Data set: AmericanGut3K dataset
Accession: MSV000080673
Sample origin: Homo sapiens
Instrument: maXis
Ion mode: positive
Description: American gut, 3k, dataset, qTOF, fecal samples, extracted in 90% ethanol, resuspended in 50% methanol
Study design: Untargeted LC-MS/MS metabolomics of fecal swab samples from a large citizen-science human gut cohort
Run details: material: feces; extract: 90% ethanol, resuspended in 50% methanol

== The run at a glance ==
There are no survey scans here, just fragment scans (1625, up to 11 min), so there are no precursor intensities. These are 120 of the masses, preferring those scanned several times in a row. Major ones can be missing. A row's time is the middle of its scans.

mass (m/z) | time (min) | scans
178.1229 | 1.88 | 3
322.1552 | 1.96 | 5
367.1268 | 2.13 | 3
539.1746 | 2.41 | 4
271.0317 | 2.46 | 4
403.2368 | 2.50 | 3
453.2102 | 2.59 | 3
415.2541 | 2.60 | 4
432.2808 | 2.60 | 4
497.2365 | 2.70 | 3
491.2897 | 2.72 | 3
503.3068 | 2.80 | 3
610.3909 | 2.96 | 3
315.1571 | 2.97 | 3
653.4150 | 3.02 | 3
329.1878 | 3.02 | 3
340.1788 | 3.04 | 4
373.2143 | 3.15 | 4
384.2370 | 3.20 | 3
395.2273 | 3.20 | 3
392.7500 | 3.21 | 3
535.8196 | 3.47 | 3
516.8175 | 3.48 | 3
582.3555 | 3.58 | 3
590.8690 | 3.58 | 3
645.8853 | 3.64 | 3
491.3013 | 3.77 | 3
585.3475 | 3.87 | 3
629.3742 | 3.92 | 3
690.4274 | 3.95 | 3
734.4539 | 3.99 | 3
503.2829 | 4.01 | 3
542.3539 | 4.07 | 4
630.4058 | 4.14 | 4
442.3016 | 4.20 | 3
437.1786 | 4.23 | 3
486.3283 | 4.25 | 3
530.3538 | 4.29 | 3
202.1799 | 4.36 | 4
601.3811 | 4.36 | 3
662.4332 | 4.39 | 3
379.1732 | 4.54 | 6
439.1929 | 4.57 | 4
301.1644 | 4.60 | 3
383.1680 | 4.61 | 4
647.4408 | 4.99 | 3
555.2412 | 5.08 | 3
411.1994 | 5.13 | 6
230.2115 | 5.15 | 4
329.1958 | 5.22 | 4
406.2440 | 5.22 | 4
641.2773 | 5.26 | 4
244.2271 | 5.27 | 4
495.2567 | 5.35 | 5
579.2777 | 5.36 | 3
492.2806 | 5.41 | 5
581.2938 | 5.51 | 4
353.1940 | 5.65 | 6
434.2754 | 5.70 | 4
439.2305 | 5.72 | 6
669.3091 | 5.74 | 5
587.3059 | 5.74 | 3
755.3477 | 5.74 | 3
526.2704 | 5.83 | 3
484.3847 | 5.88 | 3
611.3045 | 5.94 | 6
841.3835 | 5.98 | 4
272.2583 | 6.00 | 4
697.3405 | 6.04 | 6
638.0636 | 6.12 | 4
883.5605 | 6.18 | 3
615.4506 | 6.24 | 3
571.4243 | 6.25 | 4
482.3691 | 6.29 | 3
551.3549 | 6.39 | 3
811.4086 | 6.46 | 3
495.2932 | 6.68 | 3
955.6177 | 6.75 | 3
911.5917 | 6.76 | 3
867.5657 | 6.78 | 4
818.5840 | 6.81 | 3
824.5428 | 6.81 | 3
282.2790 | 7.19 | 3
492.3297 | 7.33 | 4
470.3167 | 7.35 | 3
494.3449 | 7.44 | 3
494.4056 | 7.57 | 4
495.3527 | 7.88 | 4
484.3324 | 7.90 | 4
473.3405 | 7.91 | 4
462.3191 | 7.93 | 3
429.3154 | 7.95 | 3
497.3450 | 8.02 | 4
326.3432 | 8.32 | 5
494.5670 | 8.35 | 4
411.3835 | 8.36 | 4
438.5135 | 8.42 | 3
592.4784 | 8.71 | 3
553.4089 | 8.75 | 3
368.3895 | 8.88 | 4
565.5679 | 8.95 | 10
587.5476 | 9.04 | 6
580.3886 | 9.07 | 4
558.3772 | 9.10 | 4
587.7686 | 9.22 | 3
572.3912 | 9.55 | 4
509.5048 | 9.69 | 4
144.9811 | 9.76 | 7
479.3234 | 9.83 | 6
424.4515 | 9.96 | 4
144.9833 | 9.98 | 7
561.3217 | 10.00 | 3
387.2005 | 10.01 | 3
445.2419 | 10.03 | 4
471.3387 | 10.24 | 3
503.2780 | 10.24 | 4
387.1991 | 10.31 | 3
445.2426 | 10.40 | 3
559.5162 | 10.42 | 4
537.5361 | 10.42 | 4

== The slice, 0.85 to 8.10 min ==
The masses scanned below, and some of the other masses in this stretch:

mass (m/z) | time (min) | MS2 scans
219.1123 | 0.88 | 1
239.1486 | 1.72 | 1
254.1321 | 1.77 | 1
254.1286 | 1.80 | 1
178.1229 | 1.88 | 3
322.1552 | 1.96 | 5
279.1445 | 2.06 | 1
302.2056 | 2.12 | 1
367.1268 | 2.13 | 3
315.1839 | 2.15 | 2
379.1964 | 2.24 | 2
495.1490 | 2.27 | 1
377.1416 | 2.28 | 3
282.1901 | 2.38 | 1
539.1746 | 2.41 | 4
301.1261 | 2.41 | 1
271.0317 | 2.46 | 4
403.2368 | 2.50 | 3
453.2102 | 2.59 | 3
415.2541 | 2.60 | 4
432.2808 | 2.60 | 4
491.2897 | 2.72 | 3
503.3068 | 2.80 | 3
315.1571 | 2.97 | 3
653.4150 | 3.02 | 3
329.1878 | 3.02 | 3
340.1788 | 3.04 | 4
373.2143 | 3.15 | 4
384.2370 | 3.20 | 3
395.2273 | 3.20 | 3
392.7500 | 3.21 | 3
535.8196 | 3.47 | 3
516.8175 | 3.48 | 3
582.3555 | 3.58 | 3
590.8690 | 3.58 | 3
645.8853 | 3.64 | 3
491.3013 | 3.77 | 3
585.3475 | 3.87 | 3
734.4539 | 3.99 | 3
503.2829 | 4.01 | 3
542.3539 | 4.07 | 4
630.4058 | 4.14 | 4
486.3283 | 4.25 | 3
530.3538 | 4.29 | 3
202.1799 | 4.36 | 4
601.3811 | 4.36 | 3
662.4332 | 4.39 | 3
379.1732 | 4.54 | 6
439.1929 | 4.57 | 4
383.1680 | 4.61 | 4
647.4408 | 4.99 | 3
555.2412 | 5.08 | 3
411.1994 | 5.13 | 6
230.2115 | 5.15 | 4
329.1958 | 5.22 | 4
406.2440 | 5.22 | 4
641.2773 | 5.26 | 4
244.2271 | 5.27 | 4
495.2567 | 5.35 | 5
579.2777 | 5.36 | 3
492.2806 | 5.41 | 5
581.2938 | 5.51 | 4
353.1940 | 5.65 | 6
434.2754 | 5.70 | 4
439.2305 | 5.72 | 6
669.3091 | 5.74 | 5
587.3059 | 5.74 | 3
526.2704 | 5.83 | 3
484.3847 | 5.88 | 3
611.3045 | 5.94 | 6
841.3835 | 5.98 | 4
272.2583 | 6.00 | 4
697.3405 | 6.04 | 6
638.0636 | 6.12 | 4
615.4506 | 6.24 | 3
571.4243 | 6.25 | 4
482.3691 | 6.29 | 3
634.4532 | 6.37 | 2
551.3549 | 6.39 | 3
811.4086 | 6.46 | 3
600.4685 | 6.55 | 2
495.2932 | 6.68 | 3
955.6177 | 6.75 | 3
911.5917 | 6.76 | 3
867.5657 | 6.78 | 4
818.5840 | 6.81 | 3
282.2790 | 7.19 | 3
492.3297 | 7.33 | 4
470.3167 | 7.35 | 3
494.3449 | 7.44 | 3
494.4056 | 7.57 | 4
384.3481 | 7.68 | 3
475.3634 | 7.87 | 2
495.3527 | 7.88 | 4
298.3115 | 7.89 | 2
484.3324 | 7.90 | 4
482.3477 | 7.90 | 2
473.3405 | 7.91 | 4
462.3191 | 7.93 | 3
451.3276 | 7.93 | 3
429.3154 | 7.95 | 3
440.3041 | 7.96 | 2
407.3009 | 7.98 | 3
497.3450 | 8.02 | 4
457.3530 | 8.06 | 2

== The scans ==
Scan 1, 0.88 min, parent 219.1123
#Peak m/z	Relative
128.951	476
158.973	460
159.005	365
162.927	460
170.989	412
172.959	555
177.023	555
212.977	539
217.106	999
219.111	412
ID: Ion formula probably C12H15N2O2+. A better scan would help confirm this.

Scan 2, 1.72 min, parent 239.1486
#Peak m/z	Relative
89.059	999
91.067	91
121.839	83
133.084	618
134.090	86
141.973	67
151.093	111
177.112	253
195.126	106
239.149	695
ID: Likely pentaethylene glycol, OCCOCCOCCOCCOCCO (C10H22O6, [M+H]+). Class: Organooxygen compounds. A better scan would help confirm this.
Peak assignments:
89.059 = C4H9O2+ loss of C6H14O4
239.149 = precursor
Chance of each structure for C10H22O6 [M+H]+:
pentaethylene glycol, OCCOCCOCCOCCOCCO, p=86%
not listed, p=14%

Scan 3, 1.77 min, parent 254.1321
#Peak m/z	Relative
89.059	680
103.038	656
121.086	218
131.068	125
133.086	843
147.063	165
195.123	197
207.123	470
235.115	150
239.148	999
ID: Low-mass fragments fit 89.059 C4H9O2+. Possible markers: 89.059 (polyethylene glycol unit). No formula scored well. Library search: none.

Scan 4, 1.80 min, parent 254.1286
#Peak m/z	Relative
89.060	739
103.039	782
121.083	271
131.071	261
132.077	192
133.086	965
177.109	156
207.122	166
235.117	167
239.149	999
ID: Low-mass fragments fit 131.071 C6H11O3+, 89.060 C4H9O2+. Possible markers: 89.060 (polyethylene glycol unit). No formula scored well. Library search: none.

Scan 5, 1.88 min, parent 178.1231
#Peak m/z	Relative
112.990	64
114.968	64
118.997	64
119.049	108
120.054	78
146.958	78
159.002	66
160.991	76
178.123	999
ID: Ion formula probably C11H16NO+. A better scan would help confirm this.

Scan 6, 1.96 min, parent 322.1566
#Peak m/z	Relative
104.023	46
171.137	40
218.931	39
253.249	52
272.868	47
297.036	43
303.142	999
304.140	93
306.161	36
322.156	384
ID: Ion formula probably C19H20N3O2+. A better scan would help confirm this.

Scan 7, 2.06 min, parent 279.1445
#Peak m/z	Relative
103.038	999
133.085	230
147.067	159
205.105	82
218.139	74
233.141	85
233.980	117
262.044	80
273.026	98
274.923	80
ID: Ion formula probably C12H23O7+.
Peak assignments:
103.038 = C4H7O3+ loss of C8H16O4
Chance of each structure for C12H22O7 [M+H]+:
CC(C)(C)OC(=O)COCCOCCOCC(=O)O, p=10%
1,4,7,10,13,16-hexaoxacyclooctadecan-2-one, O=C1COCCOCCOCCOCCOCCO1, p=6%
not listed, p=84%

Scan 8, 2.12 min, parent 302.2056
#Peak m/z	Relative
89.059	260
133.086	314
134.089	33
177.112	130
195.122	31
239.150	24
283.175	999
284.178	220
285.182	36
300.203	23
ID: Likely magnesium adduct ion: MgC16H31O2Na+.

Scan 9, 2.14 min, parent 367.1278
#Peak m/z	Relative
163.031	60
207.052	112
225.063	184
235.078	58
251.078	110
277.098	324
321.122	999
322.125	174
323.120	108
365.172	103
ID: Likely formula C20H18N2O5 ([M+H]+, ion C20H19N2O5+). A better scan would help confirm this.
Peak assignments:
207.052 = C10H9NO4+•
225.063 = C10H11NO5+•
251.078 = C12H13NO5+•
277.098 = C17H13N2O2+ loss of C3H6O3
321.122 = C19H17N2O3+ loss of CH2O2

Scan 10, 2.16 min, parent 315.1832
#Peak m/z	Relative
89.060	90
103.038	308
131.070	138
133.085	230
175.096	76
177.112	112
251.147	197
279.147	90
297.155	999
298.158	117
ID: Likely magnesium adduct ion: MgC15H31O3S+.

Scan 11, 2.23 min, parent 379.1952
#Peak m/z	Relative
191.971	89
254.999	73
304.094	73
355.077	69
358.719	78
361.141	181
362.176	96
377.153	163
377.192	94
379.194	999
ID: Ion formula probably C16H28N4NaO5+. This ion alone may not settle the call.

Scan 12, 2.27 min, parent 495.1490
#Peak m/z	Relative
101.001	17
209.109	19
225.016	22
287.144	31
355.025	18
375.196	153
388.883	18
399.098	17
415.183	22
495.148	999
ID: Ion formula probably C19H28KN4O9+. This ion alone may not settle the call.

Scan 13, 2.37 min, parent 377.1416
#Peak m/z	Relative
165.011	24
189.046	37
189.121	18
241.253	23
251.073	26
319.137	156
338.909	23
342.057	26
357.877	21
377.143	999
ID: Ion formula probably C14H26NaO10+. A better scan would help confirm this.

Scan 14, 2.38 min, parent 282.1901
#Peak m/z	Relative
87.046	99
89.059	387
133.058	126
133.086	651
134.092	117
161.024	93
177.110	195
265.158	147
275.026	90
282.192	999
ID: Ion formula probably C12H28NO6+.

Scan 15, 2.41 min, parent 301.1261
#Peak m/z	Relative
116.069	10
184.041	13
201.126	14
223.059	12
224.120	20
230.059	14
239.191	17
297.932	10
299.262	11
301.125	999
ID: Ion formula probably C12H22NaO7+. This ion alone may not settle the call.

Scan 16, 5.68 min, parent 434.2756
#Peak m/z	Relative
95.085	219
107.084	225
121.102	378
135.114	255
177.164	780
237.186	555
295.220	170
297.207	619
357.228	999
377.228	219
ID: Likely formula C21H36O8 ([M+NH4]+, ion C21H40NO8+). Class: Carboxylic acids and derivatives.
Peak assignments:
95.085 = C7H11+
177.164 = C13H21+
237.186 = C15H25O2+ loss of C6H15NO6
297.207 = C17H29O4+ loss of C4H11NO4
357.228 = C19H33O6+ loss of C2H7NO2
Chance of each structure for C21H36O8 [M+NH4]+:
[7-acetyloxy-4,4-bis(3-acetyloxypropyl)heptyl] acetate, CC(=O)OCCCC(CCCOC(C)=O)(CCCOC(C)=O)CCCOC(C)=O, p=7%
[(2S,3S,4R)-2,3,4-triacetyloxytridecyl] acetate, CCCCCCCCCC(OC(C)=O)C(OC(C)=O)C(COC(C)=O)OC(C)=O, p=5%
not listed, p=88%

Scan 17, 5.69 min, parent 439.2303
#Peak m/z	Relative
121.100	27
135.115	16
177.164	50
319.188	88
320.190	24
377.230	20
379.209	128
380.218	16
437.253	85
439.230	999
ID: Elutes with scan 16, and together they fit one molecule, C21H36O8, as [M+NH4]+ there and [M+Na]+ here. So this ion is probably C21H36NaO8+.
Peak assignments:
121.100 = C9H13+
177.164 = C13H21+
377.230 = C20H34NaO5+ loss of CH2O3
379.209 = C19H32NaO6+ loss of C2H4O2
439.230 = precursor

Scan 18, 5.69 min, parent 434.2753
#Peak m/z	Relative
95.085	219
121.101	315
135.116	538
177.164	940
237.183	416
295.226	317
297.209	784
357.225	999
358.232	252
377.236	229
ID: The ion is C21H40NO8+. Class: Carboxylic acids and derivatives.
Peak assignments:
95.085 = C7H11+
121.101 = C9H13+
135.116 = C10H15+
177.164 = C13H21+
237.183 = C15H25O2+ loss of C6H15NO6
295.226 = C18H31O3+ loss of C3H9NO5
297.209 = C20H27NO+•
357.225 = C19H33O6+ loss of C2H7NO2

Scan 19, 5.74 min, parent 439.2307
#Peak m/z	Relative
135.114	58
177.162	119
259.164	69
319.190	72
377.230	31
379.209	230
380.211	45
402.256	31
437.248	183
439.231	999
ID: Elutes with scan 16, and together they fit one molecule, C21H36O8, as [M+NH4]+ there and [M+Na]+ here. The ion is then C21H36NaO8+.
Peak assignments:
319.190 = C19H27O4+
377.230 = C20H34NaO5+ loss of CH2O3
379.209 = C19H32NaO6+ loss of C2H4O2
439.231 = precursor

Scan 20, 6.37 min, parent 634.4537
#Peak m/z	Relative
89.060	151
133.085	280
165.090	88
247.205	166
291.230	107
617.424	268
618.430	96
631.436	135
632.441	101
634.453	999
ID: The ion is C33H64NO10+.
Peak assignments:
89.060 = C4H9O2+
165.090 = C10H13O2+
247.205 = C17H27O+
291.230 = C19H31O2+
617.424 = C33H61O10+ loss of NH3
634.453 = precursor

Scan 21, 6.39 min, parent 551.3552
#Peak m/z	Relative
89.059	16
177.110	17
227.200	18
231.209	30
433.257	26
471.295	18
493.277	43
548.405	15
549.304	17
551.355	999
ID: Likely formula C29H52O8 ([M+Na]+, ion C29H52NaO8+). This ion alone may not settle the call.
Peak assignments:
227.200 = C14H27O2+
231.209 = C17H27+
433.257 = C23H38NaO6+ loss of C6H14O2
471.295 = C25H43O8+ loss of C4H9Na
493.277 = C25H42NaO8+ loss of C4H10
551.355 = precursor

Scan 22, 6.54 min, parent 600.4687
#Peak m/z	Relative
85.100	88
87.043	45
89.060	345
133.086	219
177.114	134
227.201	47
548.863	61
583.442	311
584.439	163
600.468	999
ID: The ion is C30H66NO10+. Class: Organooxygen compounds.
Peak assignments:
85.100 = C6H13+
89.060 = C4H9O2+
227.201 = C14H27O2+
583.442 = C30H63O10+ loss of NH3
584.439 = C29H62NO10+ loss of CH4
600.468 = precursor

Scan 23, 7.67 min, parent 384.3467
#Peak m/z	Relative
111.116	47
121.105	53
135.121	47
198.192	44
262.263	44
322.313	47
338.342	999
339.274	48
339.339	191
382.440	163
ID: The ion is C23H46NO3+.
Peak assignments:
111.116 = C8H15+
338.342 = C22H44NO+ loss of CH2O2

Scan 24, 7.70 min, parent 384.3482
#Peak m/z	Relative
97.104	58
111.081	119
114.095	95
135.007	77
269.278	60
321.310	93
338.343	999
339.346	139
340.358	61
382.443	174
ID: The ion is C23H46NO3+.
Peak assignments:
338.343 = C22H44NO+ loss of CH2O2
340.358 = C22H46NO+ loss of CO2
Chance of each structure for C23H45NO3 [M+H]+:
2-amino-8-oxotricosanoic acid, CCCCCCCCCCCCCCCC(=O)CCCCCC(N)C(=O)O, p=13%
not listed, p=87%

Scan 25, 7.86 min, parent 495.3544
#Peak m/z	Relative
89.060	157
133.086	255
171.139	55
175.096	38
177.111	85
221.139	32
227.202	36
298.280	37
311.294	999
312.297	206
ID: Ion formula probably C24H52N2O6P+. A better scan would help confirm this.
Peak assignments:
311.294 = C20H39O2+ loss of C4H13N2O4P

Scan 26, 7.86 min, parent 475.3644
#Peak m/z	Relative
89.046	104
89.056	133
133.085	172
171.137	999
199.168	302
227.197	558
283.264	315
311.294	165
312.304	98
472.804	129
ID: Ion formula probably C26H51O7+. A better scan would help confirm this.
Peak assignments:
171.137 = C10H19O2+
199.168 = C12H23O2+
283.264 = C18H35O2+ loss of C8H16O5
311.294 = C20H39O2+ loss of C6H12O5

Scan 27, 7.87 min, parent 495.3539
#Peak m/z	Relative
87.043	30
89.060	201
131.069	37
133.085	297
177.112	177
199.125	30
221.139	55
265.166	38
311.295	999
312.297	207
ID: Ion formula probably C24H52N2O6P+. A better scan would help confirm this.
Peak assignments:
311.295 = C20H39O2+ loss of C4H13N2O4P

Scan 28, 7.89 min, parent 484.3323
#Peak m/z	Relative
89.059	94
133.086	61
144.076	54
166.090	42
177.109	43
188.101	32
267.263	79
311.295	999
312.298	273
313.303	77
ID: Low-mass fragments fit 89.059 C4H9O2+. No formula scored well. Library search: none.

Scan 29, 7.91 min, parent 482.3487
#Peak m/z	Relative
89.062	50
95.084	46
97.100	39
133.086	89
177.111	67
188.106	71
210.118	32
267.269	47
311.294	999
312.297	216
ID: Formula candidates: C27H48NO6+ 0.32. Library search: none.

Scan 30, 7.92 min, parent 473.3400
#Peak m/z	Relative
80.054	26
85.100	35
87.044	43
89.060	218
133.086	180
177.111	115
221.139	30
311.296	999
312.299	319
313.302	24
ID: Low-mass fragments fit 89.060 C4H9O2+. Possible markers: 89.060 (polyethylene glycol unit). No formula scored well. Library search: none.

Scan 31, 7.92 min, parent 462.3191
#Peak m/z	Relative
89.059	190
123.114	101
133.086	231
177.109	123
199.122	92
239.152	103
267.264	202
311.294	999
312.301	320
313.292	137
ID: Ion formula probably C27H44NO5+. A better scan would help confirm this.
Peak assignments:
239.152 = C13H21NO3+•
311.294 = C20H39O2+ loss of C7H5NO3
Chance of each structure for C27H40O5 [M+NH4]+:
CC1CCC2(OC1)OC1CC3C4CCC5CC(O)CCC5(C)C4C(=O)C(=O)C3(C)C1C2C, p=10%
CC1COC2(OC3CC4C5CCC6CC(O)CCC6(C)C5CC(=O)C4(C)C3C2C)C(=O)C1, p=7%
Nummularogenin, CC1CCC2(OC1)OC1CC3C4CCC5CC(O)C(=O)CC5(C)C4CC(=O)C3(C)C1C2C, p=3%
not listed, p=80%

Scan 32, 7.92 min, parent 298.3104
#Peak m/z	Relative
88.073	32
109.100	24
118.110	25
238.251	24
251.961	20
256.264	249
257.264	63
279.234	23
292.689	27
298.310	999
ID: Likely formula C19H39NO ([M+H]+, ion C19H40NO+).
Peak assignments:
109.100 = C8H13+
238.251 = C16H32N+ loss of C3H8O
256.264 = C16H34NO+ loss of C3H6
298.310 = precursor
Chance of each structure for C19H39NO [M+H]+:
Hexadecanoic acid propylamide, CCCCCCCCCCCCCCCC(=O)NCCC, p=16%
Palmitoylisopropylamide, CCCCCCCCCCCCCCCC(=O)NC(C)C, p=4%
not listed, p=80%

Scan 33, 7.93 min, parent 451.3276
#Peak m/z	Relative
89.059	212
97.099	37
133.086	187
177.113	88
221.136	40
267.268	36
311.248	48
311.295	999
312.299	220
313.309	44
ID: Low-mass fragments fit 89.059 C4H9O2+. Possible markers: 89.059 (polyethylene glycol unit). Formula candidates: C23H47O8+ 0.35. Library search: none.

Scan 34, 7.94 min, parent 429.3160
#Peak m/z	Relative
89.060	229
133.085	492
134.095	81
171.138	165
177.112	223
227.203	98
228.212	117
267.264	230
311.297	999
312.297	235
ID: Precursor loses C6H10O5 to 267.264. Low-mass fragments fit 171.138 C10H19O2+, 89.060 C4H9O2+. Possible markers: 89.060 (polyethylene glycol unit). No formula scored well. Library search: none.

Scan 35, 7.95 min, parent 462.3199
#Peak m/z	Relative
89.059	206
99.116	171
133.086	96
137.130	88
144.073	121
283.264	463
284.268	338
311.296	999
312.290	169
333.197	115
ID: Ion formula probably C27H44NO5+. A better scan would help confirm this.
Peak assignments:
99.116 = C7H15+
283.264 = C18H35O2+ loss of C9H9NO3
311.296 = C20H39O2+ loss of C7H5NO3
312.290 = C19H38NO2+ loss of C8H6O3
Chance of each structure for C27H40O5 [M+NH4]+:
CC1CCC2(OC1)OC1CC3C4CCC5CC(O)CCC5(C)C4C(=O)C(=O)C3(C)C1C2C, p=10%
CC1COC2(OC3CC4C5CCC6CC(O)CCC6(C)C5CC(=O)C4(C)C3C2C)C(=O)C1, p=7%
Nummularogenin, CC1CCC2(OC1)OC1CC3C4CCC5CC(O)C(=O)CC5(C)C4CC(=O)C3(C)C1C2C, p=6%
not listed, p=77%

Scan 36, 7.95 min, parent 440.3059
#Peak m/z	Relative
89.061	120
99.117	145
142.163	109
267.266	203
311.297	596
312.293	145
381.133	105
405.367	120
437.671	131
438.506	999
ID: Low-mass fragments fit 99.117 C7H15+. No formula scored well. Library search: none.

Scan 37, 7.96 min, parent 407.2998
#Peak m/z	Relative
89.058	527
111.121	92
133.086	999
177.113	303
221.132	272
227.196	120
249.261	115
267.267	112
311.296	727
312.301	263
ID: Ion formula probably C21H43O7+.
Peak assignments:
267.267 = C18H35O+ loss of C3H8O6
311.296 = C20H39O2+ loss of CH4O5

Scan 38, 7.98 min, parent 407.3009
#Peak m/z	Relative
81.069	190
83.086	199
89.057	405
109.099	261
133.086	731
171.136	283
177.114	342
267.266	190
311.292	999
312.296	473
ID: Ion formula probably C21H43O7+. A better scan would help confirm this.
Peak assignments:
81.069 = C6H9+
83.086 = C6H11+
267.266 = C18H35O+ loss of C3H8O6
311.292 = C20H39O2+ loss of CH4O5

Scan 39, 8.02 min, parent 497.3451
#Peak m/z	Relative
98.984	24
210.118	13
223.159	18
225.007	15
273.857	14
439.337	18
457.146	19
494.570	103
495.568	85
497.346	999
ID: Ion formula probably C28H49O7+. A better scan would help confirm this.

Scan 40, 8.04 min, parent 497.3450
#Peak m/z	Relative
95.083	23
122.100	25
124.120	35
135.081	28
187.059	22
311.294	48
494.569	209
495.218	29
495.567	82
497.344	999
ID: Ion formula probably C28H49O7+. A better scan would help confirm this.

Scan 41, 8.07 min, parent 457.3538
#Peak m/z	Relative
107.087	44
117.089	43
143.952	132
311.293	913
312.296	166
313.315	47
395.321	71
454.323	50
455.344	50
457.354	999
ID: Ion formula probably C26H49O6+. A better scan would help confirm this.
Peak assignments:
311.293 = C20H39O2+ loss of C6H10O4
457.354 = precursor

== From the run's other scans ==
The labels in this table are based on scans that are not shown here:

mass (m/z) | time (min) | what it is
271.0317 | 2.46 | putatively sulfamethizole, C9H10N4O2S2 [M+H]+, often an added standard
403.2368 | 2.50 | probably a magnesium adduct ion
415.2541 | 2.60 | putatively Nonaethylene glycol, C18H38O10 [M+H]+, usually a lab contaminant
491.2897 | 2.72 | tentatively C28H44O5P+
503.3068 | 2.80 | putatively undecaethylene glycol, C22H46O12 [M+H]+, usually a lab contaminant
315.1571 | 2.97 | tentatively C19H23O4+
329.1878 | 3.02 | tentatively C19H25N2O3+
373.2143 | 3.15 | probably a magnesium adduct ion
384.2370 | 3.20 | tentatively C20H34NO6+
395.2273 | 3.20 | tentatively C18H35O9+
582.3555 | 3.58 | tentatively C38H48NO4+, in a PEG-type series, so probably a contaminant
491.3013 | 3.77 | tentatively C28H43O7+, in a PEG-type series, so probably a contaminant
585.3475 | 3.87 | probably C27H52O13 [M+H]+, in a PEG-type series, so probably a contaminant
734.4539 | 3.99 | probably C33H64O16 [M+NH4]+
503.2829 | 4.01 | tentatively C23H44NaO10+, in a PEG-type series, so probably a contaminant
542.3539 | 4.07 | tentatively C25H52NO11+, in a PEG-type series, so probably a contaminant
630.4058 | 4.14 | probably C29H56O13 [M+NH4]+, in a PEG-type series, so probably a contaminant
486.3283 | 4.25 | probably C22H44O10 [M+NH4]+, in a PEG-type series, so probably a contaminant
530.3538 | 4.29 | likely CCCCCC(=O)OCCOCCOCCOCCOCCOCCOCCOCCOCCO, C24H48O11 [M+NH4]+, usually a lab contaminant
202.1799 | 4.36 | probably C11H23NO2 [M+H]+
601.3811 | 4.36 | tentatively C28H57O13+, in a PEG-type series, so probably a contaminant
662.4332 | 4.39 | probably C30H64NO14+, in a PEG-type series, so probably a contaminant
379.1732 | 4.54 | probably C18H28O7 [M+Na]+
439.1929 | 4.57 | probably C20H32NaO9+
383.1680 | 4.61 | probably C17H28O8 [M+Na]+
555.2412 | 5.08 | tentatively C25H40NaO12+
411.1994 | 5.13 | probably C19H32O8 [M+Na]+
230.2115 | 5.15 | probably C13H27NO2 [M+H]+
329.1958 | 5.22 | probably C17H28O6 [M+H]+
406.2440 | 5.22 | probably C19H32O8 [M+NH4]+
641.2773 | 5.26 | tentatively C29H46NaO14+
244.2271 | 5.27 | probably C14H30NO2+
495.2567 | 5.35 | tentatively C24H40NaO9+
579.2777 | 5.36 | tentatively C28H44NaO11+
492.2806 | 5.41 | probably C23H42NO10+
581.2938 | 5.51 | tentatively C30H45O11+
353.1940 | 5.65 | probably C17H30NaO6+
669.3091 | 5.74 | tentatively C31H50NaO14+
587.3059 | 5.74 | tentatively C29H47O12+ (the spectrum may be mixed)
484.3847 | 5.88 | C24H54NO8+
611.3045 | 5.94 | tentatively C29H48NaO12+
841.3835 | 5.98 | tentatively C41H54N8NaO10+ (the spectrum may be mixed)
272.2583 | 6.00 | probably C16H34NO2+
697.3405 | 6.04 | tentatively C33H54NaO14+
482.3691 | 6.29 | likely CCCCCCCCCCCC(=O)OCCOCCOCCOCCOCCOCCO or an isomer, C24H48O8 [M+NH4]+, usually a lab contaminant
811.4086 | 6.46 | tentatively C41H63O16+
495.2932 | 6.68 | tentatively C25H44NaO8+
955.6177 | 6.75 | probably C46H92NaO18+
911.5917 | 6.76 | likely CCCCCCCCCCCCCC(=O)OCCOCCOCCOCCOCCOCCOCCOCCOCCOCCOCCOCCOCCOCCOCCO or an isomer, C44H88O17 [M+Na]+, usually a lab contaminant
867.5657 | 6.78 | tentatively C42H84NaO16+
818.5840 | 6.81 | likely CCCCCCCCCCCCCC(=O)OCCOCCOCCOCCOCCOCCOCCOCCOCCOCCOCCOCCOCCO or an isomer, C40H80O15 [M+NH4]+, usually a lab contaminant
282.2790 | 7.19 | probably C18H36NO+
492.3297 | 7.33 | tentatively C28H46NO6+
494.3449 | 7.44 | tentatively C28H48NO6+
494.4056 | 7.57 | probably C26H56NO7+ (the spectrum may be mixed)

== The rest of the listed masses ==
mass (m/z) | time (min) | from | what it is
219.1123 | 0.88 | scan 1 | tentatively C12H15N2O2+
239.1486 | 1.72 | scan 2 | likely pentaethylene glycol, C10H22O6 [M+H]+, usually a lab contaminant
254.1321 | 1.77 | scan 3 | not assigned
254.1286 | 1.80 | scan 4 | not assigned
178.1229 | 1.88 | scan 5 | tentatively C11H16NO+
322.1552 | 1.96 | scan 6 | tentatively C19H20N3O2+
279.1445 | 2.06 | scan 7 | tentatively C12H23O7+
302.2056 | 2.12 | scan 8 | probably a magnesium adduct ion
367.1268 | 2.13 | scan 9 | probably C20H18N2O5 [M+H]+
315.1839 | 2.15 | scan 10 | probably a magnesium adduct ion
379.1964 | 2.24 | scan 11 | tentatively C16H28N4NaO5+
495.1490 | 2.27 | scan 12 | tentatively C19H28KN4O9+
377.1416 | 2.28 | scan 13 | tentatively C14H26NaO10+
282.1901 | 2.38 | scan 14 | tentatively C12H28NO6+
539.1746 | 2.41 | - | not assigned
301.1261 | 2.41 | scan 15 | tentatively C12H22NaO7+
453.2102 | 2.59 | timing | probably [M+K]+ of the molecule that gives 415.2541 (putatively Nonaethylene glycol), usually a lab contaminant
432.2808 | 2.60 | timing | probably [M+NH4]+ of the molecule that gives 415.2541 (putatively Nonaethylene glycol), usually a lab contaminant
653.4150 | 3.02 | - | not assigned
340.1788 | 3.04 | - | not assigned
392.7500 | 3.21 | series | probably a PEG-type polymer or detergent, in a series 44.026 Da apart in neutral mass
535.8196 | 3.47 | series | probably a PEG-type polymer or detergent, in a series 44.026 Da apart in neutral mass
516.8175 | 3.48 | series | probably a PEG-type polymer or detergent, in a series 44.026 Da apart in neutral mass
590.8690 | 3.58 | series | probably a PEG-type polymer or detergent, in a series 44.026 Da apart in neutral mass
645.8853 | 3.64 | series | probably a PEG-type polymer or detergent, in a series 44.026 Da apart in neutral mass
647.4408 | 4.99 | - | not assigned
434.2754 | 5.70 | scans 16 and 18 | probably C21H36O8 [M+NH4]+
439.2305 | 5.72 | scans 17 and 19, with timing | probably [M+Na]+ of the molecule that gives 434.2754 (C21H36O8)
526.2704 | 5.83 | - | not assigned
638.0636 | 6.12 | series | probably a PEG-type polymer or detergent, in a series 44.026 Da apart in neutral mass
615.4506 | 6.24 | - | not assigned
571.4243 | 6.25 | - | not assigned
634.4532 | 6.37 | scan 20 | C33H64NO10+, in a PEG-type series, so probably a contaminant
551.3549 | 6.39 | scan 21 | probably C29H52O8 [M+Na]+
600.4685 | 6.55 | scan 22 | C30H66NO10+, in a PEG-type series, so probably a contaminant
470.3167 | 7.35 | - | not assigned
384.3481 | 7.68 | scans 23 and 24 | C23H46NO3+
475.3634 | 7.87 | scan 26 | tentatively C26H51O7+
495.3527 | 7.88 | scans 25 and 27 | tentatively C24H52N2O6P+
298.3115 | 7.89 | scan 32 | probably C19H39NO [M+H]+
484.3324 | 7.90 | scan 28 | not assigned
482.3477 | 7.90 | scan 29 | not assigned
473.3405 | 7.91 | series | probably a PEG-type polymer or detergent, in a series 44.026 Da apart in neutral mass
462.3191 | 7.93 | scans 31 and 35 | tentatively C27H44NO5+
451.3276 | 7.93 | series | probably a PEG-type polymer or detergent, in a series 44.026 Da apart in neutral mass
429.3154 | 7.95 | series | probably a PEG-type polymer or detergent, in a series 44.026 Da apart in neutral mass
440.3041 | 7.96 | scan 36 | not assigned
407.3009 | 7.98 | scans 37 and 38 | tentatively C21H43O7+, in a PEG-type series, so probably a contaminant
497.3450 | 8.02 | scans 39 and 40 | tentatively C28H49O7+
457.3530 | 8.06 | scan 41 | tentatively C26H49O6+

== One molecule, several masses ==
- At 2.60 min, 3 masses probably come from one molecule, putatively Nonaethylene glycol (C18H38O10), usually a lab contaminant: 415.2541 [M+H]+, 432.2808 [M+NH4]+ and 453.2102 [M+K]+.
- At 5.70 min, 2 masses probably come from one molecule, C21H36O8: 434.2754 [M+NH4]+ and 439.2305 [M+Na]+.